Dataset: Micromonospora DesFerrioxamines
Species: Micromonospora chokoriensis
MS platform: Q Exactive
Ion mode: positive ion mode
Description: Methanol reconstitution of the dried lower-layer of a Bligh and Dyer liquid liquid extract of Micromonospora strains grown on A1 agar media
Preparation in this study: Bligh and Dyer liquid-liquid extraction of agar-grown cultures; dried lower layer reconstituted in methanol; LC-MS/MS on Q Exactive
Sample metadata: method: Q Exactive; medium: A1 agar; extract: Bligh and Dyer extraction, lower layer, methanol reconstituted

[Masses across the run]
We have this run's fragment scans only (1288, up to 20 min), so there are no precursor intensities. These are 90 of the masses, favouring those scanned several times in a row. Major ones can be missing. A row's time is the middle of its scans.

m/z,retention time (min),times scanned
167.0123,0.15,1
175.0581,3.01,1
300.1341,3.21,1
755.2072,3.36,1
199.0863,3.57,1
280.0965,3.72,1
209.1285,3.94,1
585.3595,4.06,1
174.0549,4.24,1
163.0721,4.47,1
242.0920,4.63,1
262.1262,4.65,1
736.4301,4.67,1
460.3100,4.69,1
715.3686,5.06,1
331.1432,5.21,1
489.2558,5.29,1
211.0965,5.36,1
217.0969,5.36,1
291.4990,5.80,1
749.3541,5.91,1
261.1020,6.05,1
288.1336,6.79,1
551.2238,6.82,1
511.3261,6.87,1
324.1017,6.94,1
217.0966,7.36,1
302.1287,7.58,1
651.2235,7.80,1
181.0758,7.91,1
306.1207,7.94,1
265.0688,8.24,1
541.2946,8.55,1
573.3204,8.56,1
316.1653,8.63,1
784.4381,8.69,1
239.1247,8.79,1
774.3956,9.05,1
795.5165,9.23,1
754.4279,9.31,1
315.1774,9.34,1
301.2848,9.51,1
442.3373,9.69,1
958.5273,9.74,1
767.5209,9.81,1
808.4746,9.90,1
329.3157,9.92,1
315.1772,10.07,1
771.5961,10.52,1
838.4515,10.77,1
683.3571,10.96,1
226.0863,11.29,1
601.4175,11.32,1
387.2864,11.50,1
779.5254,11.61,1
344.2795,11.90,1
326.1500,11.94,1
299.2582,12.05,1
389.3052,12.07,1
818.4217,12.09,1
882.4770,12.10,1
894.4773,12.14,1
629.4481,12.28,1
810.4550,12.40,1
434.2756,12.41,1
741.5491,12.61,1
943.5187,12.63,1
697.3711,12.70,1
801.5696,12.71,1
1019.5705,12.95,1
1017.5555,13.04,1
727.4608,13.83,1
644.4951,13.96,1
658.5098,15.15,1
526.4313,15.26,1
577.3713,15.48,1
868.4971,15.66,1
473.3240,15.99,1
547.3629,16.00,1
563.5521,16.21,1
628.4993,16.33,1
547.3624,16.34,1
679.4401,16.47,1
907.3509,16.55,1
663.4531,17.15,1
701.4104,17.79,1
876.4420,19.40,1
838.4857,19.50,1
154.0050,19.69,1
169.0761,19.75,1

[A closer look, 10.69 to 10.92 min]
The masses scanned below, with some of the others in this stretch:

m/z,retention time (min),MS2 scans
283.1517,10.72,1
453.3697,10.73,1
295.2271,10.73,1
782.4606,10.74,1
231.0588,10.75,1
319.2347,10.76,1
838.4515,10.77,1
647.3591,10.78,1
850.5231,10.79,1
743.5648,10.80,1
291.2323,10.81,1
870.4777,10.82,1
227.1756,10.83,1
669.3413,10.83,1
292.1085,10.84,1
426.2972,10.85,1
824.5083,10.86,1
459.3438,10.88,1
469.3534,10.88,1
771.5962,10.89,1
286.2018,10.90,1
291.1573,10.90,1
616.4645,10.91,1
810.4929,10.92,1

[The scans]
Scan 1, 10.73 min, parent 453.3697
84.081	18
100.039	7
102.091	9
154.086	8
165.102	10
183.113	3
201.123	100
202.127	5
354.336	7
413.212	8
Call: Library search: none. Tentative formulas, best first: C26H49N2O4+ 0.34. By mass alone: 165.102 C9H13N2O+, 154.086 C8H12NO2+, 102.091 C5H12NO+, 100.039 C4H6NO2+, 84.081 C5H10N+. Often a marker: 84.081 (lysine or pipecolate immonium); isomers are possible.

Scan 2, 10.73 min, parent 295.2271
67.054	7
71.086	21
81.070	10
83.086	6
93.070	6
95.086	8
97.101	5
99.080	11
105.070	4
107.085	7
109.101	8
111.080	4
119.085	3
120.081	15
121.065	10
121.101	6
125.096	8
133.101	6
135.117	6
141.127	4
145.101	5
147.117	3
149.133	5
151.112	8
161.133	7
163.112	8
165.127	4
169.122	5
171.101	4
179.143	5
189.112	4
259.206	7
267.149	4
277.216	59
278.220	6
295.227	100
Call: C18H30O3, [M+H]+: FA 18:3;O or an isomer (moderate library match). Class: fatty acid.
Peaks:
295.227 = precursor
277.216 = C18H29O2+ loss of H2O
259.206 = C18H27O+ loss of 2 H2O
179.143 = C12H19O+
165.127 = C11H17O+
163.112 = C11H15O+
161.133 = C12H17+
151.112 = C10H15O+
149.133 = C11H17+
147.117 = C11H15+
145.101 = C11H13+
135.117 = C10H15+
133.101 = C10H13+
121.101 = C9H13+
119.085 = C9H11+
111.080 = C7H11O+
109.101 = C8H13+
107.085 = C8H11+
105.070 = C8H9+
99.080 = C6H11O+
97.101 = C7H13+
95.086 = C7H11+
93.070 = C7H9+
83.086 = C6H11+
81.070 = C6H9+

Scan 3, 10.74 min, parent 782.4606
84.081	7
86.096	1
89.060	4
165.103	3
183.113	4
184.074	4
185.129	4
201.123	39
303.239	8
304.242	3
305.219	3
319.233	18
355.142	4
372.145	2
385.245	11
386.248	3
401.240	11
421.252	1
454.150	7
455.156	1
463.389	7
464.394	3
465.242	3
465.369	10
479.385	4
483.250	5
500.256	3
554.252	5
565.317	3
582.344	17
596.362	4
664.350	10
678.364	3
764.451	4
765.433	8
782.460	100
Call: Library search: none. No formula scored well. Mass differences fit NH3 to 765.433. By mass alone: 165.103 C9H13N2O+, 89.060 C4H9O2+, 84.081 C5H10N+. Often a marker: 84.081 (lysine or pipecolate immonium); isomers are possible.

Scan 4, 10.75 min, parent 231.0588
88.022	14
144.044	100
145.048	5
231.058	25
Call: Tentatively 3-(4,5-dihydro-1,3-thiazole-2-carbonyl)-1H-indole, O=C(C1=NCCS1)c1c[nH]c2ccccc12 (C12H10N2OS, [M+H]+). Confidence 0.56. Likely class: Indoles and derivatives.
Peaks:
231.058 = precursor
144.044 = C9H6NO+ loss of C3H5NS
88.022 = C3H6NS+
Chance of each structure for C12H10N2OS [M+H]+:
56% 3-(4,5-dihydro-1,3-thiazole-2-carbonyl)-1H-indole, O=C(C1=NCCS1)c1c[nH]c2ccccc12
44% something else

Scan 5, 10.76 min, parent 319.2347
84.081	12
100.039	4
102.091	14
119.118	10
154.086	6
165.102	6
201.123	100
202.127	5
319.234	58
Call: The ion is C14H31N4O4+. Possibly formed in the source. Confidence 0.93.
Peaks:
319.234 = precursor
201.123 = C9H17N2O3+
165.102 = C9H13N2O+
154.086 = C8H12NO2+
119.118 = C5H15N2O+
102.091 = C5H12NO+
100.039 = C4H6NO2+
84.081 = C5H10N+

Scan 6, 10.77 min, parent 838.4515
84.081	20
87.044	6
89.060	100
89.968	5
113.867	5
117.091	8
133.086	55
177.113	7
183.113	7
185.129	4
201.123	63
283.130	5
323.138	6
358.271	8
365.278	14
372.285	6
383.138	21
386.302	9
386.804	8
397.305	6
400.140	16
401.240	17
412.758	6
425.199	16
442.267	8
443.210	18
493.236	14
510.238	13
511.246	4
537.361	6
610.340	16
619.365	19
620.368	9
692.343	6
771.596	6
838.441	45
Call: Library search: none. No formula scored well. By mass alone: 133.086 C6H13O3+, 117.091 C6H13O2+, 89.060 C4H9O2+, 87.044 C4H7O2+, 84.081 C5H10N+. Often a marker: 133.086 (polyethylene glycol unit), 89.060 (polyethylene glycol unit), 84.081 (lysine or pipecolate immonium); isomers are possible.

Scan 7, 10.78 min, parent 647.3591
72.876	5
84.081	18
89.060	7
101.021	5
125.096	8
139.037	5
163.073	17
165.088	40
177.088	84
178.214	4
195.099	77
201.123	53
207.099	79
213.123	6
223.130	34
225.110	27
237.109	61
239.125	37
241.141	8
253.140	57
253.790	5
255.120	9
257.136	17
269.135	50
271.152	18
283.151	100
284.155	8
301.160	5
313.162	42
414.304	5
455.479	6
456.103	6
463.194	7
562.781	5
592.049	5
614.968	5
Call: Best ion formula, uncertain: C24H47N12O9+. Confidence 0.54.
Peaks:
271.152 = C10H19N6O3+
257.136 = C9H17N6O3+
255.120 = C9H15N6O3+
241.141 = C9H17N6O2+
239.125 = C9H15N6O2+
225.110 = C8H13N6O2+
223.130 = C9H15N6O+
213.123 = C10H17N2O3+
207.099 = C8H11N6O+
201.123 = C9H17N2O3+
195.099 = C7H11N6O+
177.088 = C7H9N6+
165.088 = C6H9N6+
163.073 = C6H7N6+
125.096 = C8H13O+
89.060 = C4H9O2+
84.081 = C5H10N+
Chance of each structure for C24H46N12O9 [M+H]+:
33% COCN(COC)c1nc(NCOCNc2nc(N(COC)COC)nc(N(COC)COC)n2)nc(N(COC)COC)n1
67% something else

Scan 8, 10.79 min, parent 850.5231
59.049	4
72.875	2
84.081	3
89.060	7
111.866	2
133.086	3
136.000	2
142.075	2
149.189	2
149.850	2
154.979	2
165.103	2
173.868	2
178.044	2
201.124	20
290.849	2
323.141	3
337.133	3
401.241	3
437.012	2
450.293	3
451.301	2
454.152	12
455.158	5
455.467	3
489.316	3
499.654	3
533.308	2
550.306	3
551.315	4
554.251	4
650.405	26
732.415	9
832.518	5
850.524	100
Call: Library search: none. No formula scored well. By mass alone: 165.103 C9H13N2O+, 133.086 C6H13O3+, 89.060 C4H9O2+, 84.081 C5H10N+, 59.049 C3H7O+. Often a marker: 89.060 (polyethylene glycol unit); isomers are possible.

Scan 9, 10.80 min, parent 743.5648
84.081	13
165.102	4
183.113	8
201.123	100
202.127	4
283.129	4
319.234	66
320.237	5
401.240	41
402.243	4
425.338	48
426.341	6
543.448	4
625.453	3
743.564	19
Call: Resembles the [M+H]+ spectrum of a known compound (CCCCCCCCCCCCCC(=O)N(O)CCCCCNC(=O)CCC(=O)N(O)CCCCCNC(=O)CCC(=O)N(O)CCCCCN, m/z 729.5484); the precursor differs by +CH2. Ion C38H75N6O8+, neutral C38H74N6O8. Suggests one more CH2 (methylated form or homolog). The formula is firmer than the structure.
Peaks:
743.564 = precursor
625.453 = C33H61N4O7+
425.338 = C24H45N2O4+
401.240 = C18H33N4O6+
201.123 = C9H17N2O3+
183.113 = C9H15N2O2+
165.102 = C9H13N2O+

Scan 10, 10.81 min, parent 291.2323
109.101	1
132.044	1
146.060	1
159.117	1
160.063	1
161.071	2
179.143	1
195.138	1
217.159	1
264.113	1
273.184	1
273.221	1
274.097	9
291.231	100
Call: Best ion formula, uncertain: C19H31O2+. The call may need more than this one scan.

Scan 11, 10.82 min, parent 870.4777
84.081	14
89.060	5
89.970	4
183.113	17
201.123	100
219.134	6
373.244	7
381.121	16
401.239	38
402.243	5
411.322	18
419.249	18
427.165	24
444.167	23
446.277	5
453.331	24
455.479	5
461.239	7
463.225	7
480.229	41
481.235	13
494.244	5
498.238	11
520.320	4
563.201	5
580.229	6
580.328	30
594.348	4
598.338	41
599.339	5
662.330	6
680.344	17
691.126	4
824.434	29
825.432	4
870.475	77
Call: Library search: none. No formula scored well. Mass differences fit C2H6O to 824.434. By mass alone: 89.060 C4H9O2+, 84.081 C5H10N+.

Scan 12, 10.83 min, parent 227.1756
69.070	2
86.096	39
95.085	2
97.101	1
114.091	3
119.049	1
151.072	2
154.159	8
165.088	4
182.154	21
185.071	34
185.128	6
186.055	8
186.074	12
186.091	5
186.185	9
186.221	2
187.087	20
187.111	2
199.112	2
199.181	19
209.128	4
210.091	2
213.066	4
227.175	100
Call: C12H23N2O2+; most likely C12H22N2O2 as [M+H]+. No structure assigned. Confidence 0.86. Likely class: Carboxylic acids and derivatives.
Peaks:
227.175 = precursor
199.181 = C11H23N2O+ loss of CO
185.128 = C9H17N2O2+ loss of C3H6
182.154 = C11H20NO+ loss of CH3NO
154.159 = C10H20N+ loss of C2H3NO2
114.091 = C6H12NO+
95.085 = C7H11+
86.096 = C5H12N+
69.070 = C5H9+
Chance of each structure for C12H22N2O2 [M+H]+:
14% Cyclo(L-leucyl-leucyl), CC(C)CC1NC(=O)C(CC(C)C)NC1=O
6% cyclo(L-isoleucyl-isoleucyl), CCC(C)C1NC(=O)C(C(C)CC)NC1=O
6% Cyclo-(Leu-Ile), CCC(C)C1N=C(O)C(CC(C)C)N=C1O
3% 3,3,6,6-tetraethylpiperazine-2,5-dione, CCC1(CC)NC(=O)C(CC)(CC)NC1=O
71% something else

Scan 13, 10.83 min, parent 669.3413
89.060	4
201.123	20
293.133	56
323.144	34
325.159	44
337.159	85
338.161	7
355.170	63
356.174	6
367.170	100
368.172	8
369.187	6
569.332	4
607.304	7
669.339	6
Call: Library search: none. Tentative formulas, best first: C33H53N2O10S+ 0.12.

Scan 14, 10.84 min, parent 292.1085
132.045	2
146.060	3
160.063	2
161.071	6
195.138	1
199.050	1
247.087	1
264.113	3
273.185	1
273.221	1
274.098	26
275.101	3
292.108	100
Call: C17H14N3O2+; most likely C17H13N3O2 as [M+H]+. No structure assigned. Confidence 0.95. Likely class: Diazanaphthalenes.
Peaks:
292.108 = precursor
274.098 = C17H12N3O+ loss of H2O
264.113 = C16H14N3O+ loss of CO
161.071 = C9H9N2O+
146.060 = C9H8NO+
132.045 = C8H6NO+
Chance of each structure for C17H13N3O2 [M+H]+:
16% O=C1Nc2ccccc2C1Cc1nc2ccccc2c(=O)[nH]1 (in silico)
5% O=c1c2ccccc2nc2n1C1Nc3ccccc3C1(O)C2
79% something else

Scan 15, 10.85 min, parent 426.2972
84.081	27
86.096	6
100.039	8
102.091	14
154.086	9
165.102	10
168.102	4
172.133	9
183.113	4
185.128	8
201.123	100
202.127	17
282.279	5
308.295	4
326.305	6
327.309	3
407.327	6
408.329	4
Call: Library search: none. Tentative formulas, best first: C22H40N3O5+ 0.09. By mass alone: 102.091 C5H12NO+, 100.039 C4H6NO2+, 86.096 C5H12N+, 84.081 C5H10N+. Often a marker: 84.081 (lysine or pipecolate immonium); isomers are possible.

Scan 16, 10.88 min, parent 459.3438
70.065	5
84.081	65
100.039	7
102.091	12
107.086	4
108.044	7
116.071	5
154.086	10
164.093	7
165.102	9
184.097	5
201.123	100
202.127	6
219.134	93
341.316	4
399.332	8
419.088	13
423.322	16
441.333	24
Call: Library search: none. Tentative formulas, best first: C24H47N2O6+ 0.69. If right, neutral C24H46N2O6, [M+H]+. If C24H47N2O6+: peaks explained: 441.333 C24H45N2O5+, 423.322 C24H43N2O4+, 341.316 C20H41N2O2+, 219.134 C9H19N2O4+, 201.123 C9H17N2O3+, 184.097 C9H14NO3+, 165.102 C9H13N2O+, 154.086 C8H12NO2+, 116.071 C5H10NO2+, 108.044 C6H6NO+, 107.086 C8H11+, 102.091 C5H12NO+, 100.039 C4H6NO2+, 84.081 C5H10N+, 70.065 C4H8N+. Mass differences fit H2O to 441.333, 2 H2O to 423.322.

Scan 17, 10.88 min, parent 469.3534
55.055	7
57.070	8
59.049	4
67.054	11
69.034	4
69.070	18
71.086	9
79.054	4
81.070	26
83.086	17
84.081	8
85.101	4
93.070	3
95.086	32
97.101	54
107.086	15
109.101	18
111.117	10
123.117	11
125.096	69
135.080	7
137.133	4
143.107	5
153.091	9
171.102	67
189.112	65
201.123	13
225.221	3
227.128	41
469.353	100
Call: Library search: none. No formula scored well. By mass alone: 143.107 C8H15O2+, 137.133 C10H17+, 125.096 C8H13O+, 123.117 C9H15+, 111.117 C8H15+, 109.101 C8H13+, 107.086 C8H11+, 97.101 C7H13+, 95.086 C7H11+, 85.101 C6H13+, 84.081 C5H10N+, 83.086 C6H11+, 81.070 C6H9+, 79.054 C6H7+, 71.086 C5H11+, 69.070 C5H9+, 69.034 C4H5O+, 67.054 C5H7+, 59.049 C3H7O+, 57.070 C4H9+, 55.055 C4H7+.

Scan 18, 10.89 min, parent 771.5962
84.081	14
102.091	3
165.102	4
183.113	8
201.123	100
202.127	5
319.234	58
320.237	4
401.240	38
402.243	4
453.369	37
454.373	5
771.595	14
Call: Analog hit: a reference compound | CCCCCCCCCCCCCC(=O)N(O)CCCCCNC(=O)CCC(=O)N(O)CCCCCNC(=O)CCC(=O)N(O)CCCCCN | [M+H]+ | delta +42.0470 | +C3H6. Formula C40H78N6O8, [M+H]+. Probably C3H6 more (longer chain); the site is not known. The formula is firmer than the structure.
Peaks:
771.595 = precursor
453.369 = C26H49N2O4+
401.240 = C18H33N4O6+
201.123 = C9H17N2O3+
183.113 = C9H15N2O2+
165.102 = C9H13N2O+

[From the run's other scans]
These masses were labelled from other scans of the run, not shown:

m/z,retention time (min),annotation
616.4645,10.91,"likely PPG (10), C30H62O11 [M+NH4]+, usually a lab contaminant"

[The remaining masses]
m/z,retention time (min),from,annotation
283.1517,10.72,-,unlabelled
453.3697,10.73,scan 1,unlabelled
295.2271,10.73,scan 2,"tentatively FA 18:3;O or an isomer, C18H30O3 [M+H]+"
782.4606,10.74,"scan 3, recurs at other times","unlabelled (perhaps background, or a peak's tail)"
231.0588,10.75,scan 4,"tentatively 3-(4,5-dihydro-1,3-thiazole-2-carbonyl)-1H-indole, C12H10N2OS [M+H]+"
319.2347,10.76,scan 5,C14H31N4O4+
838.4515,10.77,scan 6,unlabelled
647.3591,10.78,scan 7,tentatively C24H47N12O9+
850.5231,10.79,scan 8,unlabelled
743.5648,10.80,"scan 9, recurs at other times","probably C38H74N6O8 [M+H]+ (perhaps background, or a peak's tail)"
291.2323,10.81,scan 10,tentatively C19H31O2+
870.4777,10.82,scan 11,unlabelled
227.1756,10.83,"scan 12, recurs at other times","probably C12H22N2O2 [M+H]+ (perhaps background, or a peak's tail)"
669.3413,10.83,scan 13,unlabelled
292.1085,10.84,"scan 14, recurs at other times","probably C17H13N3O2 [M+H]+ (perhaps background, or a peak's tail)"
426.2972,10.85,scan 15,unlabelled
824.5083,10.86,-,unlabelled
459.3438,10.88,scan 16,unlabelled
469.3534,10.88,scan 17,unlabelled
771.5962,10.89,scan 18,probably C40H78N6O8 [M+H]+
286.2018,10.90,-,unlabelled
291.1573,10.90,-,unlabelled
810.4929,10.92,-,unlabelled